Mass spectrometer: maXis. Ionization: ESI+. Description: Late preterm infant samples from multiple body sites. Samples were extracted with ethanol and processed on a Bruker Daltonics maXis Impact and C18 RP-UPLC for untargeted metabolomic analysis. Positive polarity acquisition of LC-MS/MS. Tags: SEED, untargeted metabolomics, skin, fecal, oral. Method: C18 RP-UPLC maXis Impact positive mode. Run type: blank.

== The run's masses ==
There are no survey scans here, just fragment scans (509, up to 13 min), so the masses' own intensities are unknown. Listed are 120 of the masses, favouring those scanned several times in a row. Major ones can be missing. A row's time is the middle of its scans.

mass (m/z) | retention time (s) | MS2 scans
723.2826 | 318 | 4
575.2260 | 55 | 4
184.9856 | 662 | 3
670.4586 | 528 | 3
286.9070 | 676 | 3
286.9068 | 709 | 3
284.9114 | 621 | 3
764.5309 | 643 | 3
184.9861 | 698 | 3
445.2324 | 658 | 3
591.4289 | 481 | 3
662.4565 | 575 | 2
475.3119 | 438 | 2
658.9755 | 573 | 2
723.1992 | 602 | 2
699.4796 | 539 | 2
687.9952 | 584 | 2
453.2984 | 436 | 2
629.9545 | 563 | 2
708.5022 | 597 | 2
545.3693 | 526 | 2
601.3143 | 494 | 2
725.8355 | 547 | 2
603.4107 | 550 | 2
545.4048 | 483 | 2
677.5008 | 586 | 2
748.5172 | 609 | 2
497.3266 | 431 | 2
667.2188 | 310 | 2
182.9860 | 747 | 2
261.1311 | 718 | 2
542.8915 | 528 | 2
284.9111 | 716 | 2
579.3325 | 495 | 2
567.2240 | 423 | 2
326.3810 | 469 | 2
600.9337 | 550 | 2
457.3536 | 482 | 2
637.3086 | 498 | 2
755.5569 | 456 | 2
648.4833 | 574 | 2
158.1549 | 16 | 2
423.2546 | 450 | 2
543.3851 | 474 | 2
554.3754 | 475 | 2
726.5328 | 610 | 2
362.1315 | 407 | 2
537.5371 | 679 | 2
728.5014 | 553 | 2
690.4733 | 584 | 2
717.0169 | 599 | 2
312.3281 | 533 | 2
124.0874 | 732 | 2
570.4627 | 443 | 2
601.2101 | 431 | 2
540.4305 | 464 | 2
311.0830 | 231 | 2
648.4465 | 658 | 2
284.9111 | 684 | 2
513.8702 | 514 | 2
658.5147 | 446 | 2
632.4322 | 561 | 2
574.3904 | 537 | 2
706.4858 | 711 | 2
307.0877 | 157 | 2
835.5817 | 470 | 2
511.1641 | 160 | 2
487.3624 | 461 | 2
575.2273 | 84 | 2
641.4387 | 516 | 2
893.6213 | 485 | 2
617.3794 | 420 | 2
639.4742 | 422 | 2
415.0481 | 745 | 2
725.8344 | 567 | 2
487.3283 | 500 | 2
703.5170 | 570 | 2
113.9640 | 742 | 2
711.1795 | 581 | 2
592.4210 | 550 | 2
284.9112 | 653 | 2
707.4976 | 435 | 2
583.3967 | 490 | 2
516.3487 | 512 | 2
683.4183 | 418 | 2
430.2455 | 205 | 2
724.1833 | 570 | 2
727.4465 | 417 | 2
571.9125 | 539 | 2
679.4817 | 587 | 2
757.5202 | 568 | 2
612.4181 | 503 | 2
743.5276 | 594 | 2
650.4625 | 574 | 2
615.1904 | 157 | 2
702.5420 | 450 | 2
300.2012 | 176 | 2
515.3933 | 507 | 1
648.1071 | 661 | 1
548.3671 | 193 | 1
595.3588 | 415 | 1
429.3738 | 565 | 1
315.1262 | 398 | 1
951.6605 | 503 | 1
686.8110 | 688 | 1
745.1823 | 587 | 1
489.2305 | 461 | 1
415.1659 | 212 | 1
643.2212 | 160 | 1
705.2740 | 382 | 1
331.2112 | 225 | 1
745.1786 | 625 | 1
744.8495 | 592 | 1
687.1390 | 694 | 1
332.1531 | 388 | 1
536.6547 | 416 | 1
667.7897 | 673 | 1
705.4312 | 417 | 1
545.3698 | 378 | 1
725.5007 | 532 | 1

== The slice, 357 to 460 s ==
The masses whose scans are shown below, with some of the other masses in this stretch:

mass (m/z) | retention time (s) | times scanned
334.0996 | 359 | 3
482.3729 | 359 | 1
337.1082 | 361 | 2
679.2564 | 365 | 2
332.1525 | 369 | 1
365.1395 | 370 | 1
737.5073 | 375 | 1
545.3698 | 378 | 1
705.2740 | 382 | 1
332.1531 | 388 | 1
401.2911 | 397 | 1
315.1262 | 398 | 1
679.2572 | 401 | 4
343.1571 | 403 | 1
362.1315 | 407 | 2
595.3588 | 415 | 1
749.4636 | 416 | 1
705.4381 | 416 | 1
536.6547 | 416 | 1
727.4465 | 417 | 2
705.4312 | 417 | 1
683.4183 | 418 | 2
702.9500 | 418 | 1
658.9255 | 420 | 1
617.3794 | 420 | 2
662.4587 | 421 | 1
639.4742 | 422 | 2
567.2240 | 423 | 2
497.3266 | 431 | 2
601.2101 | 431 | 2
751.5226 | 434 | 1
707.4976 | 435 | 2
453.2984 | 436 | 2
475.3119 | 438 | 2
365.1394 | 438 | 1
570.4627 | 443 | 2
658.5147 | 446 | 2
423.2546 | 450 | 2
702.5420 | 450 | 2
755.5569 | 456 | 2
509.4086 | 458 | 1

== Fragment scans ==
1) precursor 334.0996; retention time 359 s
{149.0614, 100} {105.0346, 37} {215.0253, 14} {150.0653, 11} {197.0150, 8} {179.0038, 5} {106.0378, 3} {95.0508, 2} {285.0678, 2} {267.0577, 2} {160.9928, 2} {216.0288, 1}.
Unknown.

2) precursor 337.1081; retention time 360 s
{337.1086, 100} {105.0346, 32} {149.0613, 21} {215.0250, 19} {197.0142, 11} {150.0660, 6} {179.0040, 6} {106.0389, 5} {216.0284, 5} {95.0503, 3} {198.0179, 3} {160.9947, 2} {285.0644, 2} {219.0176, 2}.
Likely Diethylene glycol dibenzoate, O=C(OCCOCCOC(=O)c1ccccc1)c1ccccc1 (C18H18O5, [M+Na]+). (p = 0.88).
Ranked candidates for C18H18O5 [M+Na]+: Diethylene glycol dibenzoate, O=C(OCCOCCOC(=O)c1ccccc1)c1ccccc1, p=88%; other, p=12%
Peaks: 337.1086 C18H18NaO5+ precursor; 149.0613 C9H9O2+; 105.0346 C7H5O+ benzoyl; 95.0503 C6H7O+

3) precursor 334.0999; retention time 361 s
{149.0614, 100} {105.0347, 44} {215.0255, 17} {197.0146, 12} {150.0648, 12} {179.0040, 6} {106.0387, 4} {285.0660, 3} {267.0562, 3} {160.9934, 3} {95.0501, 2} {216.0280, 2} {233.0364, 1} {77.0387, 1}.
Unknown.

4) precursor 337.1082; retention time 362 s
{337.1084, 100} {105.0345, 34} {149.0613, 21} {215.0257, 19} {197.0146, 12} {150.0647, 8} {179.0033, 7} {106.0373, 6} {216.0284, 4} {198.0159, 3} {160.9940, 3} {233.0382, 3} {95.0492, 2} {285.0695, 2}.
Likely Diethylene glycol dibenzoate, O=C(OCCOCCOC(=O)c1ccccc1)c1ccccc1 (C18H18O5, [M+Na]+). (p = 0.88).
Ranked candidates for C18H18O5 [M+Na]+: Diethylene glycol dibenzoate, O=C(OCCOCCOC(=O)c1ccccc1)c1ccccc1, p=88%; other, p=12%
Peaks: 337.1084 C18H18NaO5+ precursor; 149.0613 C9H9O2+; 105.0345 C7H5O+ benzoyl; 95.0492 C6H7O+

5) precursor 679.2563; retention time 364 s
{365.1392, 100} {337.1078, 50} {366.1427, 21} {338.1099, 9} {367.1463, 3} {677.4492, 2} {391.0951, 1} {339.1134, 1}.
Ranked ion formulas (unconfirmed): C40H39O10+, score 0.14.

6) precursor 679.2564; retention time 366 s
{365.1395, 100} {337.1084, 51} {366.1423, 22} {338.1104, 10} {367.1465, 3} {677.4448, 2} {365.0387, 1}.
Ranked ion formulas (unconfirmed): C33H43O15+, score 0.18; C28H43N2O17+, score 0.08.

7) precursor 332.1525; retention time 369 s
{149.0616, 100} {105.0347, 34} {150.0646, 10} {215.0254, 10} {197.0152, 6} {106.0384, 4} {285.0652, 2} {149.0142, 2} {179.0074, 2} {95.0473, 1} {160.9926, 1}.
Likely Diethylene glycol dibenzoate, O=C(OCCOCCOC(=O)c1ccccc1)c1ccccc1 (C18H18O5, [M+NH4]+). Another ion of the same compound would help confirm this. (p = 0.72).
Peaks: 149.0616 C9H9O2+; 105.0347 C7H5O+ benzoyl

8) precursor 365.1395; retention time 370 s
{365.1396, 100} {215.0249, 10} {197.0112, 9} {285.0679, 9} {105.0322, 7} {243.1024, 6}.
Best ion formula, uncertain: C20H22NaO5+. This scan alone may not settle the call.

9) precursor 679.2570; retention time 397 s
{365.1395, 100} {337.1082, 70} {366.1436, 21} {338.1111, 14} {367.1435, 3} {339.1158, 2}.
Ranked ion formulas (unconfirmed): C33H43O15+, score 0.30; C40H39O10+, score 0.12.

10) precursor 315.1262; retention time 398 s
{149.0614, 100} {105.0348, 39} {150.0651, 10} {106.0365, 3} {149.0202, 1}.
Likely Diethylene glycol dibenzoate, O=C(OCCOCCOC(=O)c1ccccc1)c1ccccc1 or a close isomer (C18H18O5, [M+H]+). (p = 0.89).
Ranked candidates for C18H18O5 [M+H]+: Diethylene glycol dibenzoate, O=C(OCCOCCOC(=O)c1ccccc1)c1ccccc1, p=45%; other, p=55%
Peaks: 149.0614 C9H9O2+; 105.0348 C7H5O+

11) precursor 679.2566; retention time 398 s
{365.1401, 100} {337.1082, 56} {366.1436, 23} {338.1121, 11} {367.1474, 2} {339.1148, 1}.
Ranked ion formulas (unconfirmed): C33H43O15+, score 0.27; C40H39O10+, score 0.08.

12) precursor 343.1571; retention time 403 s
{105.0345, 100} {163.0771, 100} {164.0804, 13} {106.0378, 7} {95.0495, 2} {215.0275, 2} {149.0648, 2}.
Tentatively Di(propylene glycol) dibenzoate, CC(COCC(C)OC(=O)c1ccccc1)OC(=O)c1ccccc1 (C20H22O5, [M+H]+). (p = 0.61).
Ranked candidates for C20H22O5 [M+H]+: Di(propylene glycol) dibenzoate, CC(COCC(C)OC(=O)c1ccccc1)OC(=O)c1ccccc1, p=61%; 2-(2-benzoyloxypropoxy)propyl benzoate, CC(COC(=O)c1ccccc1)OCC(C)OC(=O)c1ccccc1, p=11%; 3-(3-benzoyloxypropoxy)propyl benzoate, O=C(OCCCOCCCOC(=O)c1ccccc1)c1ccccc1, p=10%; 2-(1-benzoyloxypropan-2-yloxy)propyl benzoate, CC(COC(=O)c1ccccc1)OC(C)COC(=O)c1ccccc1, p=9%; other, p=9%
Peaks: 163.0771 C10H11O2+; 105.0345 C7H5O+

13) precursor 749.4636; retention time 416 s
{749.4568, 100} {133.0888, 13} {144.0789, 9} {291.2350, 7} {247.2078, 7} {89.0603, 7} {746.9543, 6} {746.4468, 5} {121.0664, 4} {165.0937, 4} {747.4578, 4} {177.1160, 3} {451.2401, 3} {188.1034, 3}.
Low-mass fragments fit 89.0603 C4H9O2+. Commonly read as 89.0603 (polyethylene glycol unit), though other structures fit.

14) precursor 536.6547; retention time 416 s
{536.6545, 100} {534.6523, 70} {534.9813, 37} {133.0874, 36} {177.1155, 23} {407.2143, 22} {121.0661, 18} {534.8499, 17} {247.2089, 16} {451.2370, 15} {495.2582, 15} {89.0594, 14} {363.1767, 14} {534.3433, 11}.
Low-mass fragments fit 89.0594 C4H9O2+. Commonly read as 89.0594 (polyethylene glycol unit), though other structures fit.

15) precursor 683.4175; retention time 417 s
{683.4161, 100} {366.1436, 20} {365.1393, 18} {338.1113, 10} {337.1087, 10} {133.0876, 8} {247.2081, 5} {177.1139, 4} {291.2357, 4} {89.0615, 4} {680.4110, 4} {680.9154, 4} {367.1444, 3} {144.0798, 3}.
Ranked ion formulas (unconfirmed): C40H59O9+, score 0.13. Low-mass fragments fit 89.0615 C4H9O2+. Commonly read as 89.0615 (polyethylene glycol unit), though other structures fit.

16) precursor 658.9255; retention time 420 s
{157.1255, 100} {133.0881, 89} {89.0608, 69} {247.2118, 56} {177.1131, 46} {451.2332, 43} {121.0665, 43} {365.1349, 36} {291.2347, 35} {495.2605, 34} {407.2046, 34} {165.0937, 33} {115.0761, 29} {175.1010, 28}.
Low-mass fragments fit 89.0608 C4H9O2+. Commonly read as 89.0608 (polyethylene glycol unit), though other structures fit.

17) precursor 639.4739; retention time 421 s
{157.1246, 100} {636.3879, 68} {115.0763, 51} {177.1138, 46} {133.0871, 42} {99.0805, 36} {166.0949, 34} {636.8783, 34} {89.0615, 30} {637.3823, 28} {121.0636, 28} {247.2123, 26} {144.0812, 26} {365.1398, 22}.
Low-mass fragments fit 89.0615 C4H9O2+. Commonly read as 89.0615 (polyethylene glycol unit), though other structures fit.

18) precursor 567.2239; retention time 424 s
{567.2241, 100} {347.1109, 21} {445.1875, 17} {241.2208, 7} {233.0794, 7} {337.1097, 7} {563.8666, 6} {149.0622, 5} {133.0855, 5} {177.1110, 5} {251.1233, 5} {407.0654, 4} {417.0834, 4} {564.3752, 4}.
Ion C29H36NaO10+, likely [M+Na]+ of C29H36O10; structure open. This scan alone may not settle the call. (p = 0.71).
Ranked candidates for C29H36O10 [M+Na]+: 10-Deacetylbaccatin III, CC(=O)OC12COC1CC(O)C1(C)C(=O)C(O)C3=C(C)C(O)CC(O)(C(OC(=O)c4ccccc4)C21)C3(C)C, p=42%; C=C(C)C12OC3(C)OC1C1C(O)C(C)(O)C(O)C4(O)C(O)C(C)=CC4C1(O3)C(C)C2OC(=O)c1ccccc1, p=4%; other, p=54%
Peaks: 567.2241 C29H36NaO10+ precursor; 251.1233 C12H20NaO4+; 177.1110 C8H17O4+; 133.0855 C6H13O3+

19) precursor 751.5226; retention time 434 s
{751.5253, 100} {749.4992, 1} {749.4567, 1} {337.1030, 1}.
Ion formula C37H76NaO13+; adduct and structure open. Another ion of the same compound would help confirm this.

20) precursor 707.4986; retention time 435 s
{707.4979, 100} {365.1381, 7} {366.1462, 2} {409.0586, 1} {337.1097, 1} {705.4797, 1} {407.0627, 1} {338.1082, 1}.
Best ion formula, uncertain: C35H72NaO12+. Another ion of the same compound would help confirm this.

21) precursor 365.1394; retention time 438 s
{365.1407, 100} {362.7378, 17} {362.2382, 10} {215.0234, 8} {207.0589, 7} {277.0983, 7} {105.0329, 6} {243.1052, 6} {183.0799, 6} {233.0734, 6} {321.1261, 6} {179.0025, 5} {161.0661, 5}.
Best ion formula, uncertain: C20H22NaO5+. Another ion of the same compound would help confirm this.

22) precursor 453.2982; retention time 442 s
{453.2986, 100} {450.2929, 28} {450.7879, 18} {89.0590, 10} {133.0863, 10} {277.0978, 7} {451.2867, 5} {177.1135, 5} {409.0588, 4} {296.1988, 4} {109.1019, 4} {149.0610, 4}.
Best ion formula, uncertain: C27H42NaO4+. Another ion of the same compound would help confirm this.

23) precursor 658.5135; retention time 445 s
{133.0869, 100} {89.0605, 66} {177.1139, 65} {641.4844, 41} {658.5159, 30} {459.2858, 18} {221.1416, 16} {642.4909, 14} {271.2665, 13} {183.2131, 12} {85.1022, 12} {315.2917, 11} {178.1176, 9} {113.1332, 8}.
[M+NH4]+ of C33H68O11; a weak lead is C13-Alcohol-10-ethoxylate, CCCCCCCCCCCCCOCCOCCOCCOCCOCCOCCOCCOCCOCCOCCO or something close to it. (p = 0.52).
Ranked candidates for C33H68O11 [M+NH4]+: C13-Alcohol-10-ethoxylate, CCCCCCCCCCCCCOCCOCCOCCOCCOCCOCCOCCOCCOCCOCCO, p=40%; CC(C)CCCCCCCCCCOCCOCCOCCOCCOCCOCCOCCOCCOCCOCCO, p=7%; other, p=53%
Peaks: 658.5159 C33H72NO11+ precursor; 641.4844 C33H69O11+; 459.2858 C20H43O11+; 315.2917 C19H39O3+; 271.2665 C17H35O2+; 183.2131 C13H27+; 177.1139 C8H17O4+; 133.0869 C6H13O3+; 113.1332 C8H17+; 89.0605 C4H9O2+; 85.1022 C6H13+

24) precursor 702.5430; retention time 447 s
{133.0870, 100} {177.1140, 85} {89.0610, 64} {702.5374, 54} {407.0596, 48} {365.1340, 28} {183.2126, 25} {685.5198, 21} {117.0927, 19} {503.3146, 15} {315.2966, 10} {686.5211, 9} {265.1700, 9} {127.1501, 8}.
Best ion formula, uncertain: C35H76NO12+. (p = 0.63).
Ranked candidates for C35H72O12 [M+NH4]+: CCCCCCCCCCCCCOCCOCCOCCOCCOCCOCCOCCOCCOCCOCCOCCO, p=34%; CC(C)CCCCCCCCCCOCCOCCOCCOCCOCCOCCOCCOCCOCCOCCOCCO, p=4%; other, p=62%
Peaks: 702.5374 C35H76NO12+ precursor; 183.2126 C13H27+; 177.1140 C8H17O4+; 133.0870 C6H13O3+; 127.1501 C9H19+; 117.0927 C6H13O2+; 89.0610 C4H9O2+

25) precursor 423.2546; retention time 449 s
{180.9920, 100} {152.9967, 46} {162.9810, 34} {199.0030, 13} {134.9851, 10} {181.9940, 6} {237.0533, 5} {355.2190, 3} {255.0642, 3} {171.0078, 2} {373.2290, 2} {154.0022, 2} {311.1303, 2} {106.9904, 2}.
Tentatively dibutyl 2-dibutoxyphosphorylbutanedioate, CCCCOC(=O)CC(C(=O)OCCCC)P(=O)(OCCCC)OCCCC (C20H39O7P, [M+H]+). This scan alone may not settle the call. (p = 0.53).
Ranked candidates for C20H39O7P [M+H]+: dibutyl 2-dibutoxyphosphorylbutanedioate, CCCCOC(=O)CC(C(=O)OCCCC)P(=O)(OCCCC)OCCCC, p=53%; other, p=47%
Peaks: 237.0533 C8H14O6P+; 180.9920 C4H6O6P+; 162.9810 C4H4O5P+; 152.9967 C3H6O5P+; 134.9851 C3H4O4P+

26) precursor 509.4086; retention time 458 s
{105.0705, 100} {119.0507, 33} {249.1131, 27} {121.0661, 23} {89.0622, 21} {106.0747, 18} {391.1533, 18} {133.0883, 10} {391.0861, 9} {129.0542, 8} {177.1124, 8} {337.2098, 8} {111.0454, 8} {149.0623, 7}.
Ion C27H57O8+, likely [M+H]+ of C27H56O8; structure open. This scan alone may not settle the call. (p = 0.84).
Ranked candidates for C27H56O8 [M+H]+: CCCCCCCCCCCCCOCCOCCOCCOCCOCCOCCOCCO, p=10%; CC(C)CCCCCCCCCCOCCOCCOCCOCCOCCOCCOCCO, p=8%; other, p=82%
Peaks: 129.0542 C6H9O3+; 121.0661 C8H9O+; 119.0507 C8H7O+; 111.0454 C6H7O2+; 105.0705 C8H9+

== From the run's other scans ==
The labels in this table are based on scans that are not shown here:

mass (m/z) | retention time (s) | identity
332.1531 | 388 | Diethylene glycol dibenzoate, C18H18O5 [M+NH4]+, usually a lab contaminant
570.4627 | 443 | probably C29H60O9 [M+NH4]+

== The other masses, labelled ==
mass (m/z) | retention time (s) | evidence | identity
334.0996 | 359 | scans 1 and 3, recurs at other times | unknown (perhaps background, or a peak's tail)
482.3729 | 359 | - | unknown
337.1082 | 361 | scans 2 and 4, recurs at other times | likely Diethylene glycol dibenzoate, C18H18O5 [M+Na]+, usually a lab contaminant (perhaps background, or a peak's tail)
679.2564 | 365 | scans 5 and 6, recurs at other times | unknown (perhaps background, or a peak's tail)
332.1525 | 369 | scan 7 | likely Diethylene glycol dibenzoate, C18H18O5 [M+NH4]+, usually a lab contaminant
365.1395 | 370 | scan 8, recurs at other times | tentatively C20H22NaO5+ (perhaps background, or a peak's tail)
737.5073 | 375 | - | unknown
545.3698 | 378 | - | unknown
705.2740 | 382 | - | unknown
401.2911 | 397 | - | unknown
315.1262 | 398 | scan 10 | likely Diethylene glycol dibenzoate or an isomer, C18H18O5 [M+H]+, usually a lab contaminant
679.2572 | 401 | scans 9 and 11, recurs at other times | unknown (perhaps background, or a peak's tail)
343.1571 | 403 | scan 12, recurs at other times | tentatively Di(propylene glycol) dibenzoate, C20H22O5 [M+H]+, usually a lab contaminant (perhaps background, or a peak's tail)
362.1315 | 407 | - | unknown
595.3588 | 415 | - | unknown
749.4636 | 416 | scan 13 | unknown
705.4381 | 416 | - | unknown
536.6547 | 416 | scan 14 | unknown
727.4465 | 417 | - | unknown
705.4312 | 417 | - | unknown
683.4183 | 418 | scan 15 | unknown
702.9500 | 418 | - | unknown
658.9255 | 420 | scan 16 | unknown
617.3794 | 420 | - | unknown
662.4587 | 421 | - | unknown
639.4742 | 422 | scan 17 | unknown
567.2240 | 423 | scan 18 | probably C29H36O10 [M+Na]+
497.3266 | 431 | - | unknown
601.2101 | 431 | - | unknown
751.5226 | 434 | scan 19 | probably C37H76NaO13+
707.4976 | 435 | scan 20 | tentatively C35H72NaO12+
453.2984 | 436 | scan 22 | tentatively C27H42NaO4+
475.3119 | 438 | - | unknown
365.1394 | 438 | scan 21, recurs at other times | tentatively C20H22NaO5+ (perhaps background, or a peak's tail)
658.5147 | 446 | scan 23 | tentatively C13-Alcohol-10-ethoxylate or an isomer, C33H68O11 [M+NH4]+, usually a lab contaminant
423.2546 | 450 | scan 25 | tentatively dibutyl 2-dibutoxyphosphorylbutanedioate, C20H39O7P [M+H]+, usually a lab contaminant
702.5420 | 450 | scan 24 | tentatively C35H76NO12+
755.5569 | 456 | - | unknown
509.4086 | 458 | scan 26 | probably C27H56O8 [M+H]+